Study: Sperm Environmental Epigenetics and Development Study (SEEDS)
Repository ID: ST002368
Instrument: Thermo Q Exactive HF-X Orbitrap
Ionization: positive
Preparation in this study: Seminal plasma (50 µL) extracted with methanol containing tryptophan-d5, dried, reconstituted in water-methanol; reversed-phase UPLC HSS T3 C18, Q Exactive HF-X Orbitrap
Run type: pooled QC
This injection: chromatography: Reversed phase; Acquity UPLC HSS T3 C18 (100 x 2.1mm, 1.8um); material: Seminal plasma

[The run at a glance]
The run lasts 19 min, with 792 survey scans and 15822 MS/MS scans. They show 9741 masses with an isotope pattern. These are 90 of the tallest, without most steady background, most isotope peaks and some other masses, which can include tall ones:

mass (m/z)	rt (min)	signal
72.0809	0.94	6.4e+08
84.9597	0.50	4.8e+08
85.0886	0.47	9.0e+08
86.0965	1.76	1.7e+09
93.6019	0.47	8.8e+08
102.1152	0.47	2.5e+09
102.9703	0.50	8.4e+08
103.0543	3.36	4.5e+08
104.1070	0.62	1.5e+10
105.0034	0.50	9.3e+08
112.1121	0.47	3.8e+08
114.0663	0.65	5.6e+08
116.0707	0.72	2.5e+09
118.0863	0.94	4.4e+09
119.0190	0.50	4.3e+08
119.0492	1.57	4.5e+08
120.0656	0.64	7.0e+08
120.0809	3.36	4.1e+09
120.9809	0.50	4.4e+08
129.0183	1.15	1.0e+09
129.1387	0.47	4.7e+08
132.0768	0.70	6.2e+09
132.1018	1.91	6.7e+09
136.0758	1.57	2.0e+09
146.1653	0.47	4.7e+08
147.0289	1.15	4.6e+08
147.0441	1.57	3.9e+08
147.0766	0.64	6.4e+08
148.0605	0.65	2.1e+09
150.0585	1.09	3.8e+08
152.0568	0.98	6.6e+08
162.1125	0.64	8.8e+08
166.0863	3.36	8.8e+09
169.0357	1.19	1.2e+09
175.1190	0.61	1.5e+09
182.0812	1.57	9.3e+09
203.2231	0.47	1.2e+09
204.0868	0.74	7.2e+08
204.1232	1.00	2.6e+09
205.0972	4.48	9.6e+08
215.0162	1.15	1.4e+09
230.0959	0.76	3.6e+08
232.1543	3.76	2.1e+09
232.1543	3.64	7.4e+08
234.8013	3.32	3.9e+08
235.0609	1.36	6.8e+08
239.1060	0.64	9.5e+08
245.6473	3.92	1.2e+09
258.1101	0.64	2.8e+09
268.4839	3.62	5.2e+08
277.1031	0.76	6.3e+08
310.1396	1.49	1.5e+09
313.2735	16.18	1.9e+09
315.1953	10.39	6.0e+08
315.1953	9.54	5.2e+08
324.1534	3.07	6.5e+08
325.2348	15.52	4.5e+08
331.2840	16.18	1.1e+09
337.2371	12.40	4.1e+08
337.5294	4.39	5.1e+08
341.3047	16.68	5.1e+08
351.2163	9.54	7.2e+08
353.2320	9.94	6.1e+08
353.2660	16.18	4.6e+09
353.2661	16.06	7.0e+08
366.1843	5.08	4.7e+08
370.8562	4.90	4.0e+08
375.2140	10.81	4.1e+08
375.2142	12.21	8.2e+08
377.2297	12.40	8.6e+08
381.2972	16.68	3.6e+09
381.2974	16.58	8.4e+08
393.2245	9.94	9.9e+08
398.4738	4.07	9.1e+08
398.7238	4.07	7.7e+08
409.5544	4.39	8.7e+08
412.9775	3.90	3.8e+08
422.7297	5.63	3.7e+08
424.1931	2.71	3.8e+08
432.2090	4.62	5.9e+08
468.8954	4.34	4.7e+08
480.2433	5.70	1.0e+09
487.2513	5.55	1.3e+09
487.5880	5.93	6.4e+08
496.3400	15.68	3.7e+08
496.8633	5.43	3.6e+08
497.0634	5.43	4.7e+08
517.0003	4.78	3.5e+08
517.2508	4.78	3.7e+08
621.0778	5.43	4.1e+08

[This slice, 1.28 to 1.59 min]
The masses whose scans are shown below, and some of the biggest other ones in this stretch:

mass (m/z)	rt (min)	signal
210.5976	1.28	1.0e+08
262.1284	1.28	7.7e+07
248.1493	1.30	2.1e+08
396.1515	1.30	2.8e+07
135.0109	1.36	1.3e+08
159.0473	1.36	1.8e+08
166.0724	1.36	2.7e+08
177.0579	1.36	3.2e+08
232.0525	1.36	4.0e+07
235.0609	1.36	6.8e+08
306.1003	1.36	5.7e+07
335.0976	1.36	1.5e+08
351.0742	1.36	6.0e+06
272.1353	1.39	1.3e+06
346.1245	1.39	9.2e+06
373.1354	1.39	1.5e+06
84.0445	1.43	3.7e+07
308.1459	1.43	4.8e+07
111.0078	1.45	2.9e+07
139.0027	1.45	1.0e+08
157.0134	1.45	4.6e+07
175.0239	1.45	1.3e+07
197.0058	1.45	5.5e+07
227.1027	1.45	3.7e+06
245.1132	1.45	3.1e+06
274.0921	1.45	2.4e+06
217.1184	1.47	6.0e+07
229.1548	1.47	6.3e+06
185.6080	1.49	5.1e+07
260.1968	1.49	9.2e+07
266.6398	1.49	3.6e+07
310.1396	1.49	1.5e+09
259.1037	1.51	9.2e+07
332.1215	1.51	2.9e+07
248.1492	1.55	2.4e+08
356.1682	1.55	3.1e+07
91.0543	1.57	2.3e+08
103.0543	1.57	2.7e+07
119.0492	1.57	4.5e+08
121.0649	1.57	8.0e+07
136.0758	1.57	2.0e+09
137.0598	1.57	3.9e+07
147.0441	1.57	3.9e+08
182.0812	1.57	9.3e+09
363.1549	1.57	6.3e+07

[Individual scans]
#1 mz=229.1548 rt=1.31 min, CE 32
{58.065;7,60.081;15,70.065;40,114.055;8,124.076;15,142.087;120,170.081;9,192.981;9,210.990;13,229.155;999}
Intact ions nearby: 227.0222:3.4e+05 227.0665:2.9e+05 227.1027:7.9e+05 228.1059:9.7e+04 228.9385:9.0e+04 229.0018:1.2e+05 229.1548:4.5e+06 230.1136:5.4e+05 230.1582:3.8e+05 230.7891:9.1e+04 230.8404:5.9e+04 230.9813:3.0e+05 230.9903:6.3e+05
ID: Likely Tmap, CC(C(=O)N1CCCC1C(=O)[O-])[N+](C)(C)C (C11H21N2O3, [M]+). Estimated probability 0.70. Likely class: Carboxylic acids and derivatives.
Assigned peaks: 229.155 precursor; 170.081 C8H12NO3+ loss of C3H9N; 142.087 C7H12NO2+ loss of C4H9NO; 124.076 C7H10NO+; 114.055 C5H8NO2+; 70.065 C4H8N+ pyrrolinium (proline/pyrrolidine immonium); 60.081 C3H10N+ protonated trimethylamine; 58.065 C3H8N+
Candidates for C11H20N2O3 [M]+, with the chance of each: Tmap, CC(C(=O)N1CCCC1C(=O)[O-])[N+](C)(C)C: 0.70; not listed: 0.30

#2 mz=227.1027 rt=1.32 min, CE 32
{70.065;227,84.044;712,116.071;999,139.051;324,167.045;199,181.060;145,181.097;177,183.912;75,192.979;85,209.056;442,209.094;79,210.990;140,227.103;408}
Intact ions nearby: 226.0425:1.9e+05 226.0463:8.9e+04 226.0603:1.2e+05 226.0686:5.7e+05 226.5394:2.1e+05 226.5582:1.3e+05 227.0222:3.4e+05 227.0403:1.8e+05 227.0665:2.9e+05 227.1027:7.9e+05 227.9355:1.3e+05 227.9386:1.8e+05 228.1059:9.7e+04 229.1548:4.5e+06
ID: Likely PyroGlu-Pro, O=C1CCC(C(=O)N2CCCC2C(=O)O)N1 or a close isomer (C10H14N2O4, [M+H]+). Estimated probability 0.76. Likely class: Carboxylic acids and derivatives. The spectrum may be mixed.
Assigned peaks: 227.103 precursor; 181.097 C9H13N2O2+ loss of CH2O2; 181.060 C8H9N2O3+ loss of C2H6O; 167.045 C7H7N2O3+ loss of C3H8O; 139.051 C6H7N2O2+ loss of C4H8O2; 116.071 C5H10NO2+; 84.044 C4H6NO+; 70.065 C4H8N+
Candidates, with the chance of each: PyroGlu-Pro, O=C1CCC(C(=O)N2CCCC2C(=O)O)N1 as [M+H]+: 0.39; Glu-Pro, NC(CCC(=O)O)C(=O)N1CCCC1C(=O)O as [M+H-H2O]+: 0.06; not listed: 0.55

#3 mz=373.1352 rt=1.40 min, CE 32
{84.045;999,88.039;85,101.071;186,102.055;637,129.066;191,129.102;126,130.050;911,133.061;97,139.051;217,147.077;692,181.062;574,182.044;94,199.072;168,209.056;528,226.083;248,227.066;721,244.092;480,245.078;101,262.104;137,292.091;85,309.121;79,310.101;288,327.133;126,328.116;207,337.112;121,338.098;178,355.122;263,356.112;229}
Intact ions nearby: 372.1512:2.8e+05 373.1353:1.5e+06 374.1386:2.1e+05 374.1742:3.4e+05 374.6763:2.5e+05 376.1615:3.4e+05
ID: C14H21N4O8+; most likely C14H20N4O8 as [M+H]+. No structure assigned. Estimated probability 0.86.
Assigned peaks: 338.098 C14H16N3O7+ loss of H2O + NH3; 262.104 C9H16N3O6+; 245.078 C9H13N2O6+; 227.066 C9H11N2O5+; 226.083 C9H12N3O4+; 209.056 C9H9N2O4+; 199.072 C8H11N2O4+; 182.044 C8H8NO4+; 181.062 C8H9N2O3+; 147.077 C5H11N2O3+; 139.051 C6H7N2O2+; 133.061 C4H9N2O3+; 130.050 C5H8NO3+; 129.102 C6H13N2O+; 129.066 C5H9N2O2+; 102.055 C4H8NO2+; 101.071 C4H9N2O+; 88.039 C3H6NO2+; 84.045 C4H6NO+
Candidates, with the chance of each: NC(=O)CCC(NC(=O)C(CC(=O)O)NC(=O)C1CCC(=O)N1)C(=O)O as [M+H]+ (in silico): 0.08; Glu-Asp-Gln, NC(=O)CCC(NC(=O)C(CC(=O)O)NC(=O)C(N)CCC(=O)O)C(=O)O as [M+H-H2O]+: 0.06; not listed: 0.86

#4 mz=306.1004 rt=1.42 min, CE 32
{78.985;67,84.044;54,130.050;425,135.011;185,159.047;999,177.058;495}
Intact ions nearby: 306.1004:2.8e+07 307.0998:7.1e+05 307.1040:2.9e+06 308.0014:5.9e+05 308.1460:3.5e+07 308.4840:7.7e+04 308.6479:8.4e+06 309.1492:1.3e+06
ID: C12H20NO6S+ fits the precursor's mass; [M+H]+ of C12H19NO6S. Structure not assigned.
Assigned peaks: 177.058 C7H13O3S+; 159.047 C7H11O2S+; 135.011 C4H7O3S+; 130.050 C5H8NO3+; 84.044 C4H6NO+; 78.985 CH3O2S+

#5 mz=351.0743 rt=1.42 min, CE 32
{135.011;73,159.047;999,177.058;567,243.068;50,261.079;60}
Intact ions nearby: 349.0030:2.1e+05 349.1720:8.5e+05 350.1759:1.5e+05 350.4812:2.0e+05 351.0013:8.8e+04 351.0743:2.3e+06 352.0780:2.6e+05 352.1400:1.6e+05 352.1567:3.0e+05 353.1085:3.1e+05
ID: The ion is best explained as C13H19O9S+.
Assigned peaks: 261.079 C11H17O5S+ loss of C2H2O4; 243.068 C11H15O4S+; 177.058 C7H13O3S+; 159.047 C7H11O2S+; 135.011 C4H7O3S+

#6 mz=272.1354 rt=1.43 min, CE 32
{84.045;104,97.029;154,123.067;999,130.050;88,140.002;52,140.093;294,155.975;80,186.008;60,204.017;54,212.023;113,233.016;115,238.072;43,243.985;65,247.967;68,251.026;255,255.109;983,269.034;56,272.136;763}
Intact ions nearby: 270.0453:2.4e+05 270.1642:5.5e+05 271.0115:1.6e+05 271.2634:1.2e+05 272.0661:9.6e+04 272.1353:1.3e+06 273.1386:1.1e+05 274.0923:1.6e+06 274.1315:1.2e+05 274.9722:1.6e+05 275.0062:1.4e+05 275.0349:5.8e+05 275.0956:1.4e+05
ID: Losses from the precursor: NH3 to 255.109, C5H8O4 to 140.093. Candidate ion formulas, none certain: C10H18N5O4+ 0.82. Top candidate: [M+H]+ of C10H17N5O4. If C10H18N5O4+: assigned ions: 255.109 C10H15N4O4+, 140.093 C5H10N5+, 130.050 C5H8NO3+, 123.067 C5H7N4+, 97.029 C5H5O2+, 84.045 C4H6NO+. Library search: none.

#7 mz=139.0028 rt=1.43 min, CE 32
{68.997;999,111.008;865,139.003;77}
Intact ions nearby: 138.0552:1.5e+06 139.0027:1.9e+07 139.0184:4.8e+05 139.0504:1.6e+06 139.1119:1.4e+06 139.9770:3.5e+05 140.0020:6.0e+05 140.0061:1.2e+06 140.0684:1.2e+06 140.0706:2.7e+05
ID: Ion formula C6H3O4+; adduct and structure open. Estimated probability 1.00.
Assigned peaks: 139.003 precursor; 111.008 C5H3O3+ loss of CO; 68.997 C3HO2+ loss of C3H2O2
Candidates for C6H4O5 [M+H-H2O]+, with the chance of each: 2-hydroxy-6-oxopyran-4-carboxylic acid, O=C(O)c1cc(O)oc(=O)c1: 0.05; 4-hydroxy-6-oxopyran-3-carboxylic acid, O=C(O)c1coc(=O)cc1O: 0.05; 4-hydroxy-6-oxopyran-2-carboxylic acid, O=C(O)c1cc(O)cc(=O)o1: 0.04; not listed: 0.86

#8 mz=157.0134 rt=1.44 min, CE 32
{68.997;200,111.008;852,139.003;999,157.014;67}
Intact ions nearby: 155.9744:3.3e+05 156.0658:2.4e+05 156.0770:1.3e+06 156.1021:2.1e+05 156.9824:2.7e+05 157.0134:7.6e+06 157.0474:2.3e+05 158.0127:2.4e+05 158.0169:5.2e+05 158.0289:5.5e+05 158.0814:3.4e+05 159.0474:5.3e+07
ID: C6H5O5+; most likely C6H4O5 as [M+H]+. No structure assigned. Estimated probability 0.92.
Assigned peaks: 157.014 precursor; 111.008 C5H3O3+ loss of CH2O2; 68.997 C3HO2+ loss of C3H4O3
Candidates, with the chance of each: 2-hydroxy-6-oxopyran-4-carboxylic acid, O=C(O)c1cc(O)oc(=O)c1 as [M+H]+: 0.10; Citric acid, O=C(O)CC(O)(CC(=O)O)C(=O)O as [M+H-2H2O]+: 0.08; 4-hydroxy-6-oxopyran-3-carboxylic acid, O=C(O)c1coc(=O)cc1O as [M+H]+: 0.07; not listed: 0.75

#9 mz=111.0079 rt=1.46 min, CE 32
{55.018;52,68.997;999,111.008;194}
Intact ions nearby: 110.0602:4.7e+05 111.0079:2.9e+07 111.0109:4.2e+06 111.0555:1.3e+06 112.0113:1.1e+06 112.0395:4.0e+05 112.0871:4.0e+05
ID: Appears at about the same time as scan 8, which has this ion among its fragments, so it may be a piece broken off in the ion source. Going by this scan only: Ion formula C5H3O3+; adduct and structure open. Estimated probability 0.96.
Assigned peaks: 111.008 precursor; 68.997 C3HO2+ loss of C2H2O; 55.018 C3H3O+ loss of C2O2

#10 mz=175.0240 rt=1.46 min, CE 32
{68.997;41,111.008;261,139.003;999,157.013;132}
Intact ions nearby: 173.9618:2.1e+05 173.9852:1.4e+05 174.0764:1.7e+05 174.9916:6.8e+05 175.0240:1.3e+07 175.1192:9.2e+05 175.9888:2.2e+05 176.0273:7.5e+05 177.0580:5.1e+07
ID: C6H7O6+; most likely C6H6O6 as [M+H]+. No structure assigned. Estimated probability 0.99. Likely class: Carboxylic acids and derivatives.
Assigned peaks: 157.013 C6H5O5+ loss of H2O; 111.008 C5H3O3+ loss of CH2O2 + H2O; 68.997 C3HO2+
Candidates, with the chance of each: Aconitic acid, O=C(O)C=C(CC(=O)O)C(=O)O as [M+H]+: 0.44; 3,4-dihydroxyhexa-2,4-dienedioic acid, O=C(O)C=C(O)C(O)=CC(=O)O as [M+H]+: 0.18; Citric acid, O=C(O)CC(O)(CC(=O)O)C(=O)O as [M+H-H2O]+: 0.15; 4,5,6-trihydroxycyclohexane-1,2,3-trione, O=C1C(=O)C(O)C(O)C(O)C1=O as [M+H]+: 0.04; not listed: 0.19

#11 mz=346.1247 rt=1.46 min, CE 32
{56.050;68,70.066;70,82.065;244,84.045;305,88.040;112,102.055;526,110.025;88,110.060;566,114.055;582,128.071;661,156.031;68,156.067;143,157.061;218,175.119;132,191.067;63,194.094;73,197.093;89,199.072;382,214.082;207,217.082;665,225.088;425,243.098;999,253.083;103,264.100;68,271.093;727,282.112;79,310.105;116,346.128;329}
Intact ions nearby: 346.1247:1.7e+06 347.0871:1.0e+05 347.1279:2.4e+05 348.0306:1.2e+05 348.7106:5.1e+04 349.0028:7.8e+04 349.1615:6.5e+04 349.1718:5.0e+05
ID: Ion formula C13H20N3O8+; adduct and structure open. Estimated probability 0.91.
Assigned peaks: 346.128 precursor; 310.105 C13H16N3O6+ loss of 2 H2O; 271.093 C11H15N2O6+ loss of C2H5NO2; 253.083 C11H13N2O5+ loss of C2H7NO3; 243.098 C10H15N2O5+; 225.088 C10H13N2O4+; 217.082 C8H13N2O5+; 214.082 C8H12N3O4+; 199.072 C8H11N2O4+; 191.067 C6H11N2O5+; 157.061 C6H9N2O3+; 156.067 C7H10NO3+; 128.071 C6H10NO2+; 114.055 C5H8NO2+; 110.060 C6H8NO+; 110.025 C5H4NO2+; 102.055 C4H8NO2+; 88.040 C3H6NO2+; 84.045 C4H6NO+; 82.065 C5H8N+; 70.066 C4H8N+; 56.050 C3H6N+

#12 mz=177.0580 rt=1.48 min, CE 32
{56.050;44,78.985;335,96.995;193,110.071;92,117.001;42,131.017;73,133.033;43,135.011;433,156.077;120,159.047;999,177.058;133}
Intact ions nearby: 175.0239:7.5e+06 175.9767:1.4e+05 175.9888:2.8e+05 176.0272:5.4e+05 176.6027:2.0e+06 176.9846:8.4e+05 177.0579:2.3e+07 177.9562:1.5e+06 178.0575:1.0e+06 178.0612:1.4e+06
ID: Ion formula probably C7H13O3S+. Estimated probability 0.83.
Assigned peaks: 177.058 precursor; 159.047 C7H11O2S+ loss of H2O; 135.011 C4H7O3S+ loss of C3H6; 117.001 C4H5O2S+ loss of C3H8O; 96.995 CH5O3S+ loss of C6H8; 78.985 CH3O2S+ loss of C6H10O

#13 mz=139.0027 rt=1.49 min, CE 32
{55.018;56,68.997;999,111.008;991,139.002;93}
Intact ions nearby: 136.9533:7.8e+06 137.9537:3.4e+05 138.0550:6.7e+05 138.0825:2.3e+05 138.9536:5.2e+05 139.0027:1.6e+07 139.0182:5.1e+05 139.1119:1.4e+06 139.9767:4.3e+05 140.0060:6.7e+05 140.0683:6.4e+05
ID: Appears at about the same time as scan 8, and together they fit one molecule, C6H4O5, as [M+H]+ there and [M+H-H2O]+ here. The ion is then C6H3O4+.
Assigned peaks: 139.002 precursor; 111.008 C5H3O3+ loss of CO; 68.997 C3HO2+ loss of C3H2O2; 55.018 C3H3O+ loss of C3O3
Candidates for C6H4O5 [M+H-H2O]+, with the chance of each: 2-hydroxy-6-oxopyran-4-carboxylic acid, O=C(O)c1cc(O)oc(=O)c1: 0.05; 4-hydroxy-6-oxopyran-3-carboxylic acid, O=C(O)c1coc(=O)cc1O: 0.05; 4-hydroxy-6-oxopyran-2-carboxylic acid, O=C(O)c1cc(O)cc(=O)o1: 0.04; not listed: 0.86

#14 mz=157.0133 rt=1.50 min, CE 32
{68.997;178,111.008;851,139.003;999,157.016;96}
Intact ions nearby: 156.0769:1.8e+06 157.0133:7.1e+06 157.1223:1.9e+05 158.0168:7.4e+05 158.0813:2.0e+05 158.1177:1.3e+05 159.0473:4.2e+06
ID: Appears at about the same time as scan 10, and the two masses fit one molecule, C6H6O6, as [M+H]+ there and [M+H-H2O]+ here. That would make the ion C6H5O5+.
Assigned peaks: 111.008 C5H3O3+ loss of CH2O2; 68.997 C3HO2+ loss of C3H4O3

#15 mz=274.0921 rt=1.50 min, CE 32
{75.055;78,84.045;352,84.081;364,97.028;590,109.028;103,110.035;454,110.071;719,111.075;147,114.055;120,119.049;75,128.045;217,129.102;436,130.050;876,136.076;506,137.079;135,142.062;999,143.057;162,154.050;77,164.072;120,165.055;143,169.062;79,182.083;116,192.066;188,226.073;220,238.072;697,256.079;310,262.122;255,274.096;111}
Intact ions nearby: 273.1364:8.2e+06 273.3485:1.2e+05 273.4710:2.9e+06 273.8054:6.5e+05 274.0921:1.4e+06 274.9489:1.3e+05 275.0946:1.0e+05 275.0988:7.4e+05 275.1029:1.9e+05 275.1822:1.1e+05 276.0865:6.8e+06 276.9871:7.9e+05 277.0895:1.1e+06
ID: Ion formula probably C11H16NO7+. Estimated probability 0.59. The spectrum may be mixed.
Assigned peaks: 238.072 C11H12NO5+ loss of 2 H2O; 192.066 C10H10NO3+; 165.055 C9H9O3+; 154.050 C7H8NO3+; 136.076 C8H10NO+; 130.050 C5H8NO3+; 119.049 C8H7O+; 114.055 C5H8NO2+; 109.028 C6H5O2+; 97.028 C5H5O2+; 84.081 C5H10N+; 84.045 C4H6NO+

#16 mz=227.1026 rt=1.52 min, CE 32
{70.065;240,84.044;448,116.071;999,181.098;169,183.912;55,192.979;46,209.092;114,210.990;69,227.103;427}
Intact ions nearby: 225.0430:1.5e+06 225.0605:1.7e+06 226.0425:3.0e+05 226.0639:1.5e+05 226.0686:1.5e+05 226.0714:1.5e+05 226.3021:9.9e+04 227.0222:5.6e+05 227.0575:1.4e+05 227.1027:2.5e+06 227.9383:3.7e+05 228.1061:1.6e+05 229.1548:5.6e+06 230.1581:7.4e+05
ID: C10H14N2O4, seen as [M+H]+. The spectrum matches PyroGlu-Pro, O=C1CCC(C(=O)N2CCCC2C(=O)O)N1 (MSI level 2). Belongs to Organic acids and derivatives / Carboxylic acids and derivatives.
Assigned peaks: 227.103 precursor; 209.092 C10H13N2O3+ loss of H2O; 181.098 C9H13N2O2+ loss of CH2O2; 116.071 C5H10NO2+; 84.044 C4H6NO+ from *C1CCC(=O)N1; 70.065 C4H8N+ pyrrolinium (proline/pyrrolidine immonium)

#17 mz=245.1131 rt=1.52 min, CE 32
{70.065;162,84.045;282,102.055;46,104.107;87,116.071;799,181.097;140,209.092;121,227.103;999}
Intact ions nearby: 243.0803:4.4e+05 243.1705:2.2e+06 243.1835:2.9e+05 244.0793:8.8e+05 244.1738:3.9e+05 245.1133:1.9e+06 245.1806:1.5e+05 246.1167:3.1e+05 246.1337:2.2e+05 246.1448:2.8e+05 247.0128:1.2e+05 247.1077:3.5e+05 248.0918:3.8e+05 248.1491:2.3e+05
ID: [M+H]+ of C10H16N2O5; a weak lead is Glu-Pro, NC(CCC(=O)O)C(=O)N1CCCC1C(=O)O or something close to it. Estimated probability 0.69. Likely class: Carboxylic acids and derivatives.
Assigned peaks: 227.103 C10H15N2O4+ loss of H2O; 209.092 C10H13N2O3+ loss of 2 H2O; 181.097 C9H13N2O2+ loss of CH2O2 + H2O; 116.071 C5H10NO2+; 104.107 C5H14NO+; 102.055 C4H8NO2+; 84.045 C4H6NO+; 70.065 C4H8N+

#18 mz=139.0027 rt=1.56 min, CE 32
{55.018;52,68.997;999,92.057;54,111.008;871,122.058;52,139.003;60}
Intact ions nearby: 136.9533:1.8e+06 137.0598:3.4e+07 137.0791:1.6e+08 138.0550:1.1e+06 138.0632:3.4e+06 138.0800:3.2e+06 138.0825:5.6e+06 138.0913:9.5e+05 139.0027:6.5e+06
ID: Elutes with scan 8, and together they fit one molecule, C6H4O5, as [M+H]+ there and [M+H-H2O]+ here. The ion is then C6H3O4+.
Assigned peaks: 139.003 precursor; 111.008 C5H3O3+ loss of CO; 68.997 C3HO2+ loss of C3H2O2; 55.018 C3H3O+ loss of C3O3
Candidates for C6H4O5 [M+H-H2O]+, with the chance of each: 2-hydroxy-6-oxopyran-4-carboxylic acid, O=C(O)c1cc(O)oc(=O)c1: 0.05; 4-hydroxy-6-oxopyran-3-carboxylic acid, O=C(O)c1coc(=O)cc1O: 0.05; 4-hydroxy-6-oxopyran-2-carboxylic acid, O=C(O)c1cc(O)cc(=O)o1: 0.04; not listed: 0.86

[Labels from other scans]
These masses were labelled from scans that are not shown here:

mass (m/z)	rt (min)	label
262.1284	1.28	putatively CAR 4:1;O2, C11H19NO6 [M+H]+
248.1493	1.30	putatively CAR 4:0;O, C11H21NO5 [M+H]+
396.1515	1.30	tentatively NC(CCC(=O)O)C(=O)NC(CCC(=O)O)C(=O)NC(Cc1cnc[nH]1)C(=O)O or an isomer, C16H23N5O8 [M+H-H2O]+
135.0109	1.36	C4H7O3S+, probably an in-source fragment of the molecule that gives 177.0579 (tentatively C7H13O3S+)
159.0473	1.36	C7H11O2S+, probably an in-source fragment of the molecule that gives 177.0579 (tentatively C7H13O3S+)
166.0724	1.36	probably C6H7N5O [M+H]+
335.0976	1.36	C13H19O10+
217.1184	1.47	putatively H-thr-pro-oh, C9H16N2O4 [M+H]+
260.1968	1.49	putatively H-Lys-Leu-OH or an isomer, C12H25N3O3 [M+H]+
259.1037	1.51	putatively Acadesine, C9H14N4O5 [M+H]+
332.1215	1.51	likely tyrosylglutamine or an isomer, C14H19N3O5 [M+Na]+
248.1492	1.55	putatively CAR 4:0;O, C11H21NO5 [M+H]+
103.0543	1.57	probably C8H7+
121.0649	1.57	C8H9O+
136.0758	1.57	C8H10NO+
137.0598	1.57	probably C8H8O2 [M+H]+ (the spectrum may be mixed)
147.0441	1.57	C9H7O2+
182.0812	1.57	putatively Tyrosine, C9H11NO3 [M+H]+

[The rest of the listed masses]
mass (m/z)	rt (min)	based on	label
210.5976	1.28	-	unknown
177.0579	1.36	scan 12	tentatively C7H13O3S+
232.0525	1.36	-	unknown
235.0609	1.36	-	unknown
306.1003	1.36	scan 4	probably C12H19NO6S [M+H]+
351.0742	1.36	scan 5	C13H19O9S+
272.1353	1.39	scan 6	unknown
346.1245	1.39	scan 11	C13H20N3O8+
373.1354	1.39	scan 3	probably C14H20N4O8 [M+H]+
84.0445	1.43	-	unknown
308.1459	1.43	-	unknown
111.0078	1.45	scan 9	C5H3O3+
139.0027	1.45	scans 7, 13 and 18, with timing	probably [M+H-2H2O]+ of the molecule that gives 175.0239 (C6H6O6)
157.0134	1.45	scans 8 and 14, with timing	probably [M+H-H2O]+ of the molecule that gives 175.0239 (C6H6O6)
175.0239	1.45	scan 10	probably C6H6O6 [M+H]+
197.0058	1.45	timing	probably [M+Na]+ of the molecule that gives 175.0239 (C6H6O6)
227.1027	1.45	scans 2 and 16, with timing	likely PyroGlu-Pro or an isomer, C10H14N2O4 [M+H]+ (the spectrum may be mixed), though it may just be [M+H-H2O]+ of the molecule that gives 245.1132 (tentatively Glu-Pro or an isomer)
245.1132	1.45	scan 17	tentatively Glu-Pro or an isomer, C10H16N2O5 [M+H]+
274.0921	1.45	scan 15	tentatively C11H16NO7+ (the spectrum may be mixed)
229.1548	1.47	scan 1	likely Tmap, C11H21N2O3 [M]+
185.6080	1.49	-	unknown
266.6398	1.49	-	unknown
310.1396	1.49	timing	probably [M+H]+ of the molecule that gives 332.1215 (likely tyrosylglutamine or an isomer)
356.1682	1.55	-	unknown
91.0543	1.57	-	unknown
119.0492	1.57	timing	probably [M+H-H2O]+ of the molecule that gives 137.0598 (C8H8O2)
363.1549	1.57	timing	probably [2M+H]+ of the molecule that gives 182.0812 (putatively Tyrosine)

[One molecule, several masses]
- At 1.45 min, 4 masses probably come from one molecule, C6H6O6: 175.0239 [M+H]+, 197.0058 [M+Na]+, 157.0134 [M+H-H2O]+ and 139.0027 [M+H-2H2O]+.
- At 1.51 min, 2 masses probably come from one molecule, likely tyrosylglutamine or an isomer (C14H19N3O5): 332.1215 [M+Na]+ and 310.1396 [M+H]+.
- At 1.57 min, 2 masses probably come from one molecule, putatively Tyrosine (C9H11NO3): 182.0812 [M+H]+ and 363.1549 [2M+H]+.
- At 1.57 min, 2 masses probably come from one molecule, C8H8O2: 137.0598 [M+H]+ and 119.0492 [M+H-H2O]+.